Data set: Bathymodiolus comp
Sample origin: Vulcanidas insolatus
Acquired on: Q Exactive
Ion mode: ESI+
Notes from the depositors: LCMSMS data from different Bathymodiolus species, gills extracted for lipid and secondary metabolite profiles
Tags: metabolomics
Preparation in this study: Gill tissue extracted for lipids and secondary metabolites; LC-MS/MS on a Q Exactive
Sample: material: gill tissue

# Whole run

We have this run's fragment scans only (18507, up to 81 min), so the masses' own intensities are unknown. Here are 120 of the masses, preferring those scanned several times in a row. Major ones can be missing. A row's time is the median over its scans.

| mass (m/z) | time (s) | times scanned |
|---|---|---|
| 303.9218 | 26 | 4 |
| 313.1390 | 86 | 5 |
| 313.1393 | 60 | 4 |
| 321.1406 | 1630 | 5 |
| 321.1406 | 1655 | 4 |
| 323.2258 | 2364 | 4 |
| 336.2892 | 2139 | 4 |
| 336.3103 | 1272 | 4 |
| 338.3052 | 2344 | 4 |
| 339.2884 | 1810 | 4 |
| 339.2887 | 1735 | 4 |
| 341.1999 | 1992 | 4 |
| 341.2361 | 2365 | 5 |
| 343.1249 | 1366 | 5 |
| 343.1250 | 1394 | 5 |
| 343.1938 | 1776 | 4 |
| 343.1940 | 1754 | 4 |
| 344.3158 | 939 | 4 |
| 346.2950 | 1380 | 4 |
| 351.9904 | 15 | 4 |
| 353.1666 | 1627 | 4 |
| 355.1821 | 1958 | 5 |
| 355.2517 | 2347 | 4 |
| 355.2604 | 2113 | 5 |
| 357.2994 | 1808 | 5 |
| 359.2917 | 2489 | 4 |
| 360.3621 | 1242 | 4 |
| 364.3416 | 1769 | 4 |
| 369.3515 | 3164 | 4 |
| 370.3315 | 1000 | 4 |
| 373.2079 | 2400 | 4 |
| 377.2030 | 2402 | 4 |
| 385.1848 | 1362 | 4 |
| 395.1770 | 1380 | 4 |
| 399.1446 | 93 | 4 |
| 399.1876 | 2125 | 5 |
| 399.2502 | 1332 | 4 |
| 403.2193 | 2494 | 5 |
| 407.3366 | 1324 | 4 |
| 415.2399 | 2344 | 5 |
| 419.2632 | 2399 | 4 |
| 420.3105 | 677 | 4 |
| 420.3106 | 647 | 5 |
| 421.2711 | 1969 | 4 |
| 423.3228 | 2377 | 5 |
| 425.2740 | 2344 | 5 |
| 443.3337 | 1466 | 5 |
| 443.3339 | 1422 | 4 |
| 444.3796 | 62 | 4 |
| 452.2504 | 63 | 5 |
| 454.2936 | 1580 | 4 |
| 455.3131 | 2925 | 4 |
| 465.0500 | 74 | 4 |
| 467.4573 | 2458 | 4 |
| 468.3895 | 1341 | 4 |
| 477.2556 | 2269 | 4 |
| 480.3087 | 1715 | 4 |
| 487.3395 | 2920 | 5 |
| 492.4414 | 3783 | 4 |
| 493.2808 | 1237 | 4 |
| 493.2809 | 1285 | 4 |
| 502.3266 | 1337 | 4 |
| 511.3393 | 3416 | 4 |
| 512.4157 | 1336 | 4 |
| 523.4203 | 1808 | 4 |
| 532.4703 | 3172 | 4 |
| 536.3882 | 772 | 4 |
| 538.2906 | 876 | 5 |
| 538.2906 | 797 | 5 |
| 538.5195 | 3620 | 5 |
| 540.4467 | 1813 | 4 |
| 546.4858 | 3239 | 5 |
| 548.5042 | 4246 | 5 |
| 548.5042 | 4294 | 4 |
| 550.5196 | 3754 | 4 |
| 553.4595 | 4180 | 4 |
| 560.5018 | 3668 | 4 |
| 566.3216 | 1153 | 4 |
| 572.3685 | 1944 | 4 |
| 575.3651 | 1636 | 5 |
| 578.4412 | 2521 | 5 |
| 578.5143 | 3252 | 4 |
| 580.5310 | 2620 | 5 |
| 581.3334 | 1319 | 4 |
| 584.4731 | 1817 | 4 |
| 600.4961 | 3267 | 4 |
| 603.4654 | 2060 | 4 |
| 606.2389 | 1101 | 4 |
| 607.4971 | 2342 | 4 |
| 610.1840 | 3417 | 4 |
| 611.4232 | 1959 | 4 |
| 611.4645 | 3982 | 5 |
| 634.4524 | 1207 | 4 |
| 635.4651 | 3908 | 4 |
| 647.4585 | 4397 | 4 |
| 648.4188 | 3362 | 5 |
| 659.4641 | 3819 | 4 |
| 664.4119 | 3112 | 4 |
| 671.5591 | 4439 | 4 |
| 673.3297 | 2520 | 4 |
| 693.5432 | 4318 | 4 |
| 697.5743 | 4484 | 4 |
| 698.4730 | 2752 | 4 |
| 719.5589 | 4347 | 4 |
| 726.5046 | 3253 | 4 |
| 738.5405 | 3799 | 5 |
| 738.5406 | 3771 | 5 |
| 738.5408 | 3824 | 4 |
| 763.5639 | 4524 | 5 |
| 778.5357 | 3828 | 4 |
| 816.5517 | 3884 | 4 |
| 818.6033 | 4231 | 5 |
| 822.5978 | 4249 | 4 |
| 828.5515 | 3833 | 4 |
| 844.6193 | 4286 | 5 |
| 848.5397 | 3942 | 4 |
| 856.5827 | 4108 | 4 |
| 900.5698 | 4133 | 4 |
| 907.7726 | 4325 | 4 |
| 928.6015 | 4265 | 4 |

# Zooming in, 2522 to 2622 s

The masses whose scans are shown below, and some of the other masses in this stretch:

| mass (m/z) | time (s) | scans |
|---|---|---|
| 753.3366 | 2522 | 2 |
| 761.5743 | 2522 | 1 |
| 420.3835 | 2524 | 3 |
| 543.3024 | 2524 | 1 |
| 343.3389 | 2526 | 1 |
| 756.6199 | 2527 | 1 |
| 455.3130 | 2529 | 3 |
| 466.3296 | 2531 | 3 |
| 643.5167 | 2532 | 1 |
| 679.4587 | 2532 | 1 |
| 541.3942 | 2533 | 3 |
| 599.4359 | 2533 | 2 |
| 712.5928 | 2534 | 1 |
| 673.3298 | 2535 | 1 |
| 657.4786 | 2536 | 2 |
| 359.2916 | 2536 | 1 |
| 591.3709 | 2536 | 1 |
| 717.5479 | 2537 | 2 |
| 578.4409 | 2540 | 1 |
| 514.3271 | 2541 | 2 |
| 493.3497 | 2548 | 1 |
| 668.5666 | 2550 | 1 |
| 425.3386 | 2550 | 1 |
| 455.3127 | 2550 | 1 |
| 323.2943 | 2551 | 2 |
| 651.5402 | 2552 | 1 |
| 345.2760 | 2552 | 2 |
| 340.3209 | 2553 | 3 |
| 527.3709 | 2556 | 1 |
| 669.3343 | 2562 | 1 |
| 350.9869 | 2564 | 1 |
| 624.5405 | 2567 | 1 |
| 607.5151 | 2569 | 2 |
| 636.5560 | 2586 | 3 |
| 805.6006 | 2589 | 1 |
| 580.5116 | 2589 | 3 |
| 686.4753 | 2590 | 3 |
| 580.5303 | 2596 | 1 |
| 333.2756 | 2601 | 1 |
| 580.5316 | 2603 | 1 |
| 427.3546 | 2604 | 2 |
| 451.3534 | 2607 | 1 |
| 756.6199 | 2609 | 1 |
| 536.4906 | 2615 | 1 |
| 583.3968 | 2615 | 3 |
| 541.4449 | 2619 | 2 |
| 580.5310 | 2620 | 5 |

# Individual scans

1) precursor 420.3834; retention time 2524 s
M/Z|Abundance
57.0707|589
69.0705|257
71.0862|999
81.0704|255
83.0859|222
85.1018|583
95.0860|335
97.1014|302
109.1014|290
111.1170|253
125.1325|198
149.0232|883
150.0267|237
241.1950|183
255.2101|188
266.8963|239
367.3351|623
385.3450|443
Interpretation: Ion C27H50NO2+, likely [M+NH4]+ of C27H46O2; structure open. (p = 0.76).
Peaks:
57.0707 C4H9+
69.0705 C5H9+
71.0862 C5H11+
81.0704 C6H9+
83.0859 C6H11+
85.1018 C6H13+
95.0860 C7H11+
97.1014 C7H13+
109.1014 C8H13+
111.1170 C8H15+
125.1325 C9H17+
Structure candidates for C27H46O2 [M+NH4]+, most likely first:
0.09 21-phenyl heneicosanoic acid, O=C(O)CCCCCCCCCCCCCCCCCCCCc1ccccc1
0.03 CC(C)CCCC(C)C1CCC2C3CC4OC45CC(O)CCC5(C)C3CCC12C
0.88 something else

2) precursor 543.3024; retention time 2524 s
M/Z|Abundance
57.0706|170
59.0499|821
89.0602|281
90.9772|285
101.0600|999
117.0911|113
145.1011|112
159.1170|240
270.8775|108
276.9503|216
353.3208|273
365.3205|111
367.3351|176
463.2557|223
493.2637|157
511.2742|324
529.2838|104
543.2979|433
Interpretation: Small ions: 159.1170 C12H15+, 117.0911 C6H13O2+, 101.0600 C5H9O2+, 89.0602 C4H9O2+, 57.0706 C4H9+.

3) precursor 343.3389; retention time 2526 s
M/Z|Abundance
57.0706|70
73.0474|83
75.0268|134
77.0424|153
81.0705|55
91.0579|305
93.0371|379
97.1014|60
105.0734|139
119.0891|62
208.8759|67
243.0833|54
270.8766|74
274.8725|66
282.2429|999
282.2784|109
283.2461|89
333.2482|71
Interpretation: Small ions: 97.1014 C7H13+, 81.0705 C6H9+, 57.0706 C4H9+.

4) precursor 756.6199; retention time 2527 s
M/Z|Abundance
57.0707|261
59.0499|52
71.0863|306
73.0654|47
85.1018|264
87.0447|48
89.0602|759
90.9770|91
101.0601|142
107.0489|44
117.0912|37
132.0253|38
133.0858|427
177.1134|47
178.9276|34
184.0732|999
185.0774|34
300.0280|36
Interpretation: Small ions: 101.0601 C5H9O2+, 89.0602 C4H9O2+, 85.1018 C6H13+, 71.0863 C5H11+.

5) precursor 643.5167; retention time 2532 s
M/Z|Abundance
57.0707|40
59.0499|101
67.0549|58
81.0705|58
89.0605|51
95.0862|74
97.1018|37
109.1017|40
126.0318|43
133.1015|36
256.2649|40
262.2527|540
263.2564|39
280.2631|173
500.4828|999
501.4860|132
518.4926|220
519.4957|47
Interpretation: [M+H]+ of C36H71N2O5P; a weak lead is CCCCCCCCCC=CCCC=CC(O)C(COP(=O)(O)CCN)NC(=O)CCCCCCCCCCCCCCC or something close to it. (p = 0.52). Likely class: Sphingolipids.
Peaks:
59.0499 C3H7O+
67.0549 C5H7+
81.0705 C6H9+
95.0862 C7H11+
109.1017 C8H13+
126.0318 C2H9NO3P+
256.2649 C16H34NO+
500.4828 C34H62NO+
Structure candidates for C36H71N2O5P [M+H]+, most likely first:
0.38 CCCCCCCCCC=CCCC=CC(O)C(COP(=O)(O)CCN)NC(=O)CCCCCCCCCCCCCCC
0.62 something else

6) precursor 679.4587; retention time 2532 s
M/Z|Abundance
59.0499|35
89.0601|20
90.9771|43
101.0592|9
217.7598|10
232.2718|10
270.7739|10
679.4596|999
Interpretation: Best ion formula, uncertain: C33H68NaO12+. This ion alone may not settle the call.

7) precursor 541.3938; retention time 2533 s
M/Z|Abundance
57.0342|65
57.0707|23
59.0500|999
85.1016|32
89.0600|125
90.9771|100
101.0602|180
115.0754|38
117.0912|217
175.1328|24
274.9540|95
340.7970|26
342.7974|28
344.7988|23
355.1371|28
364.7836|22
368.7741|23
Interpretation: Tentatively PPG (9), CC(O)COC(C)COC(C)COC(C)COC(C)COC(C)COC(C)COC(C)COC(C)CO (C27H56O10, [M+H]+). (p = 0.62). Likely class: Organooxygen compounds.
Peaks:
57.0342 C3H5O+
59.0500 C3H7O+
89.0600 C4H9O2+
101.0602 C5H9O2+
117.0912 C6H13O2+
Structure candidates for C27H56O10 [M+H]+, most likely first:
0.62 PPG (9), CC(O)COC(C)COC(C)COC(C)COC(C)COC(C)COC(C)COC(C)COC(C)CO
0.38 something else

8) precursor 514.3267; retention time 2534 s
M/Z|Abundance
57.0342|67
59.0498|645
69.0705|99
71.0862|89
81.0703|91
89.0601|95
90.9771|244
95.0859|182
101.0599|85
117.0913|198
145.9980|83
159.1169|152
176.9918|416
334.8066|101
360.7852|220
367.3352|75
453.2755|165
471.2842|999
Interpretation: Ion formula C25H50NNaO6P+; adduct and structure open.

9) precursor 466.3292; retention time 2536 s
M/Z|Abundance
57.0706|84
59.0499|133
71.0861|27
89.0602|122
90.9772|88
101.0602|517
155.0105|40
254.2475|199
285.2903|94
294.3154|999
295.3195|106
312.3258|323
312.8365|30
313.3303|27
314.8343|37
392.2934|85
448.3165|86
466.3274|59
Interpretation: Ion C23H49NO6P+, likely [M+H]+ of C23H48NO6P; structure open. (p = 0.95). Likely class: Glycerophospholipids.
Peaks:
57.0706 C4H9+
59.0499 C3H7O+
101.0602 C5H9O2+
155.0105 C3H8O5P+
294.3154 C20H40N+
392.2934 C20H43NO4P+ (C3H6O2 lost)
466.3274 precursor

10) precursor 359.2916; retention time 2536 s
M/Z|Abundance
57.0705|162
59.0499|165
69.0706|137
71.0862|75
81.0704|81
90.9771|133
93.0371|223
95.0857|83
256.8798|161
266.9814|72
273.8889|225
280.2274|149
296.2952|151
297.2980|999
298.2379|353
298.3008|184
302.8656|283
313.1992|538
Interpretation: Ion formula C22H40NaO2+; adduct and structure open. This ion alone may not settle the call.

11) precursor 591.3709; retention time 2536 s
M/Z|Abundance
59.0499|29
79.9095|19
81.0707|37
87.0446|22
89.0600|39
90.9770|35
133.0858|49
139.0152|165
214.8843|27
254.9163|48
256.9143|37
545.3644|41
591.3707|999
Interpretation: Small ions: 89.0600 C4H9O2+, 87.0446 C4H7O2+, 81.0707 C6H9+, 59.0499 C3H7O+.

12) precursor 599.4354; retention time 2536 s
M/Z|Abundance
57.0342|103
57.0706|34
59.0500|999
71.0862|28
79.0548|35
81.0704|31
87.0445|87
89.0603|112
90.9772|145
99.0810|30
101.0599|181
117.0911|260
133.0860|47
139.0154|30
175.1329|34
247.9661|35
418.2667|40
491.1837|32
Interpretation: [M+H]+ of C30H62O11; a weak lead is CC(O)COC(C)COC(C)COC(C)COC(C)COCC(C)OCC(C)OCC(C)OCC(C)OCC(C)O or something close to it. (p = 0.52). Likely class: Organooxygen compounds.
Peaks:
57.0342 C3H5O+
59.0500 C3H7O+
87.0445 C4H7O2+
89.0603 C4H9O2+
101.0599 C5H9O2+
117.0911 C6H13O2+
133.0860 C6H13O3+

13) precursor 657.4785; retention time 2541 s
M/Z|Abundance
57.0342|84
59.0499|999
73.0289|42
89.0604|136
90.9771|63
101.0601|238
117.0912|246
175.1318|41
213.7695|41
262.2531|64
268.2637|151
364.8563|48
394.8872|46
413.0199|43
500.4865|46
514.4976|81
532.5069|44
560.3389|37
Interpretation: Likely PPG (11), CC(O)COC(C)COC(C)COC(C)COC(C)COC(C)COC(C)COC(C)COC(C)COC(C)COC(C)CO (C33H68O12, [M+H]+). (p = 0.84). Likely class: Organooxygen compounds.
Peaks:
57.0342 C3H5O+
59.0499 C3H7O+
73.0289 C3H5O2+
89.0604 C4H9O2+ (*COC(C)CO)
101.0601 C5H9O2+
117.0912 C6H13O2+
Structure candidates for C33H68O12 [M+H]+, most likely first:
0.84 PPG (11), CC(O)COC(C)COC(C)COC(C)COC(C)COC(C)COC(C)COC(C)COC(C)COC(C)COC(C)CO
0.16 something else

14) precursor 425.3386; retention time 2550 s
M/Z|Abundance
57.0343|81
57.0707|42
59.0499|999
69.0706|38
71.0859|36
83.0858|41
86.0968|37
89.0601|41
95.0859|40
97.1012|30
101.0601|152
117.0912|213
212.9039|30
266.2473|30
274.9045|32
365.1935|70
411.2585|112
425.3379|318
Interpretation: Small ions: 117.0912 C6H13O2+, 101.0601 C5H9O2+.

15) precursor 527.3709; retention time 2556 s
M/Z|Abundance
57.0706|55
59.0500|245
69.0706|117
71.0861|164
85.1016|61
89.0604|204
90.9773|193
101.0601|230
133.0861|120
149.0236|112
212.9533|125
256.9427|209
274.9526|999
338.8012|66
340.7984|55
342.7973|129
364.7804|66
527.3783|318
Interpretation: Small ions: 133.0861 C6H13O3+, 101.0601 C5H9O2+, 89.0604 C4H9O2+, 85.1016 C6H13+, 71.0861 C5H11+, 69.0706 C5H9+, 57.0706 C4H9+.

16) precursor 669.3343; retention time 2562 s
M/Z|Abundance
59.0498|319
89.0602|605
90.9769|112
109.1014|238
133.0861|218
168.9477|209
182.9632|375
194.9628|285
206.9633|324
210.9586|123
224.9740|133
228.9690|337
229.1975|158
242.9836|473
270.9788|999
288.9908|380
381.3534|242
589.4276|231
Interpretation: Small ions: 133.0861 C6H13O3+, 109.1014 C8H13+, 89.0602 C4H9O2+, 59.0498 C3H7O+.

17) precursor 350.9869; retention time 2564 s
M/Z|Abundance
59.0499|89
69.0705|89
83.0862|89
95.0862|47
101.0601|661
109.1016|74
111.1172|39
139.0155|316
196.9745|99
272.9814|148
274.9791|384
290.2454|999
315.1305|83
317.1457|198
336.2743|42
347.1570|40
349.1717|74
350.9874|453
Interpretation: Best ion formula, uncertain: C9H18Cl3NaO4P+. The selected precursor is its M+2 isotope peak.

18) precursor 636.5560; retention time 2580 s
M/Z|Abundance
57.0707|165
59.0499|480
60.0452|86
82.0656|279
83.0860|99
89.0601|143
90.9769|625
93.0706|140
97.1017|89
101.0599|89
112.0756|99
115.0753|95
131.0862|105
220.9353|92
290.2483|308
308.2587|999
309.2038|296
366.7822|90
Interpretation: Small ions: 131.0862 C10H11+, 115.0753 C6H11O2+, 112.0756 C6H10NO+, 101.0599 C5H9O2+, 97.1017 C7H13+, 93.0706 C7H9+, 89.0601 C4H9O2+, 83.0860 C6H11+, 82.0656 C5H8N+.

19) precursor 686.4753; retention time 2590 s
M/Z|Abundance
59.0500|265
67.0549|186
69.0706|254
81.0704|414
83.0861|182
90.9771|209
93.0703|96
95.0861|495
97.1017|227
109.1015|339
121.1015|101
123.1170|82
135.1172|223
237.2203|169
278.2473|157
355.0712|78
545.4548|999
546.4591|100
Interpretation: Ion formula C37H69NO8P+; adduct and structure open. (p = 0.93). Likely class: Glycerophospholipids.
Peaks:
59.0500 C3H7O+
67.0549 C5H7+
69.0706 C5H9+
81.0704 C6H9+
83.0861 C6H11+
93.0703 C7H9+
95.0861 C7H11+
97.1017 C7H13+
109.1015 C8H13+
121.1015 C9H13+
123.1170 C9H15+
135.1172 C10H15+

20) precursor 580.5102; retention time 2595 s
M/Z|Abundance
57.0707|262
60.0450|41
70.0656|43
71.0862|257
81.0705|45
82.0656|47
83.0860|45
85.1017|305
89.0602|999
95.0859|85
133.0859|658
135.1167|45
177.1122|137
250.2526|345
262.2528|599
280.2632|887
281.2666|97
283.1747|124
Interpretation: Small ions: 133.0859 C6H13O3+, 95.0859 C7H11+, 89.0602 C4H9O2+, 85.1017 C6H13+, 71.0862 C5H11+.

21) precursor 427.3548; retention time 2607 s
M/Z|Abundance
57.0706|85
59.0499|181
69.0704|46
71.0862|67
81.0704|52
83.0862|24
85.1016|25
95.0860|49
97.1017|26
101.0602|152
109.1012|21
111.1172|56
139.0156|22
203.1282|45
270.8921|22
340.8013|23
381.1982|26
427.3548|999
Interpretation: Small ions: 111.1172 C8H15+, 109.1012 C8H13+, 101.0602 C5H9O2+, 97.1017 C7H13+, 95.0860 C7H11+, 85.1016 C6H13+, 83.0862 C6H11+, 81.0704 C6H9+, 71.0862 C5H11+, 69.0704 C5H9+, 59.0499 C3H7O+, 57.0706 C4H9+.

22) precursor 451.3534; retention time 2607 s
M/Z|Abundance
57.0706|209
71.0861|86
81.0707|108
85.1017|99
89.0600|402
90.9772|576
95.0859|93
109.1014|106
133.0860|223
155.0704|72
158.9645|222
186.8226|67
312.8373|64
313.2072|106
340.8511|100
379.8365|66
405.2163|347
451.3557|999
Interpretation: Small ions: 155.0704 C8H11O3+, 133.0860 C6H13O3+, 109.1014 C8H13+, 95.0859 C7H11+, 89.0600 C4H9O2+, 85.1017 C6H13+, 81.0707 C6H9+, 71.0861 C5H11+, 57.0706 C4H9+.

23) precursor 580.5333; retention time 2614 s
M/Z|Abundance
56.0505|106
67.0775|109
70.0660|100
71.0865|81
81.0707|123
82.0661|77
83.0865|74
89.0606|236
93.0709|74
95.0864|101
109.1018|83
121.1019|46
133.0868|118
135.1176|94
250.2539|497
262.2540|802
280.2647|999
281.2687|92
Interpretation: Small ions: 135.1176 C10H15+, 133.0868 C6H13O3+, 109.1018 C8H13+, 81.0707 C6H9+.

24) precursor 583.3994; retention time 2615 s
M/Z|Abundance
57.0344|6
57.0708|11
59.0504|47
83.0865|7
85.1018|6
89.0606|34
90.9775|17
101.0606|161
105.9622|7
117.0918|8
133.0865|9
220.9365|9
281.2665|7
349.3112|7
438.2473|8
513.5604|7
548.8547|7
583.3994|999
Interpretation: Best ion formula, uncertain: C34H56NaO6+. This ion alone may not settle the call. (p = 0.53).
Peaks:
57.0708 C4H9+
83.0865 C6H11+
101.0606 C5H9O2+
117.0918 C6H13O2+
349.3112 C23H41O2+
583.3994 precursor

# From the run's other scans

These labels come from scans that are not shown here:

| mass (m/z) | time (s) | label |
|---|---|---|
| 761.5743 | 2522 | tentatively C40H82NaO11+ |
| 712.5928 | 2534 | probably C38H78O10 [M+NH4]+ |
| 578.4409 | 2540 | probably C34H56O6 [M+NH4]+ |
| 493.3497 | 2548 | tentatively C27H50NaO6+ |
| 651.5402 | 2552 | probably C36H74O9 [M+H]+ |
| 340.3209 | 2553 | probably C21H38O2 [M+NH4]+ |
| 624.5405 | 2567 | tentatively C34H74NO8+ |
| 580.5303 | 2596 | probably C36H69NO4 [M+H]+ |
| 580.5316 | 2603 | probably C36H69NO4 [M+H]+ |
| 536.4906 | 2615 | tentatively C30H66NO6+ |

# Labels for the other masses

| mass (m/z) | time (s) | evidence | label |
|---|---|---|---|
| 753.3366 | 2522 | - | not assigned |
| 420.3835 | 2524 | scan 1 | probably C27H46O2 [M+NH4]+ |
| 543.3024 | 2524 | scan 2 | not assigned |
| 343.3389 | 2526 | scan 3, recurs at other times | not assigned (perhaps background, or a peak's tail) |
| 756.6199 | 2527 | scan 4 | not assigned |
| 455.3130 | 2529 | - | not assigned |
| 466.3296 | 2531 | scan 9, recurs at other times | probably C23H48NO6P [M+H]+ (perhaps background, or a peak's tail) |
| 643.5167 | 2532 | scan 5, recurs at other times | tentatively CCCCCCCCCC=CCCC=CC(O)C(COP(=O)(O)CCN)NC(=O)CCCCCCCCCCCCCCC or an isomer, C36H71N2O5P [M+H]+ (perhaps background, or a peak's tail) |
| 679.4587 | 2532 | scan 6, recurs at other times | tentatively C33H68NaO12+ (perhaps background, or a peak's tail) |
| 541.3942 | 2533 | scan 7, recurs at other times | tentatively PPG (9), C27H56O10 [M+H]+, usually a lab contaminant (perhaps background, or a peak's tail) |
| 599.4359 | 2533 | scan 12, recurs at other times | tentatively CC(O)COC(C)COC(C)COC(C)COC(C)COCC(C)OCC(C)OCC(C)OCC(C)OCC(C)O or an isomer, C30H62O11 [M+H]+, usually a lab contaminant (perhaps background, or a peak's tail) |
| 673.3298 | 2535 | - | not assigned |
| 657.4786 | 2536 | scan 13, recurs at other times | likely PPG (11), C33H68O12 [M+H]+, usually a lab contaminant (perhaps background, or a peak's tail) |
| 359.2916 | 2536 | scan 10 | probably C22H40NaO2+ |
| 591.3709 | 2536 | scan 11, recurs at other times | not assigned (perhaps background, or a peak's tail) |
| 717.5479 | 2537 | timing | probably [M+Na]+ of the molecule that gives 712.5928 (C38H78O10) |
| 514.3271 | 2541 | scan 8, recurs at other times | probably C25H50NNaO6P+ (perhaps background, or a peak's tail) |
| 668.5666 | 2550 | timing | probably [M+NH4]+ of the molecule that gives 651.5402 (C36H74O9) |
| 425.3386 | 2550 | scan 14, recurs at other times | not assigned (perhaps background, or a peak's tail) |
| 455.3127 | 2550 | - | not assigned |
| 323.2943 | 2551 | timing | probably [M+H]+ of the molecule that gives 340.3209 (C21H38O2) |
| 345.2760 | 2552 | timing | probably [M+Na]+ of the molecule that gives 340.3209 (C21H38O2) |
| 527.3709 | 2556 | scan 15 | not assigned |
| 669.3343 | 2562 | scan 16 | not assigned |
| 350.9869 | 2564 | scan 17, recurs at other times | perhaps an isotope peak of C9H18Cl3NaO4P+ (perhaps background, or a peak's tail) |
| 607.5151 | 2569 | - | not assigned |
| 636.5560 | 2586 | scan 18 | not assigned |
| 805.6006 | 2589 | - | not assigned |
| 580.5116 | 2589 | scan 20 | not assigned |
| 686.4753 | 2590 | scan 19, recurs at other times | C37H69NO8P+ (perhaps background, or a peak's tail) |
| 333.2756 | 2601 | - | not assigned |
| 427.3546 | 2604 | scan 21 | not assigned |
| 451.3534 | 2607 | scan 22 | not assigned |
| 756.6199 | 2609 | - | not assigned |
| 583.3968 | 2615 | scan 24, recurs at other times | tentatively C34H56NaO6+ (perhaps background, or a peak's tail) |
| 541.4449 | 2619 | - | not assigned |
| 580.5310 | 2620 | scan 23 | not assigned |

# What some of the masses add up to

- At 2534 s, 2 masses probably come from one molecule, C38H78O10: 712.5928 [M+NH4]+ and 717.5479 [M+Na]+.
- At 2552 s, 2 masses probably come from one molecule, C36H74O9: 651.5402 [M+H]+ and 668.5666 [M+NH4]+.
- At 2553 s, 3 masses probably come from one molecule, C21H38O2: 340.3209 [M+NH4]+, 323.2943 [M+H]+ and 345.2760 [M+Na]+.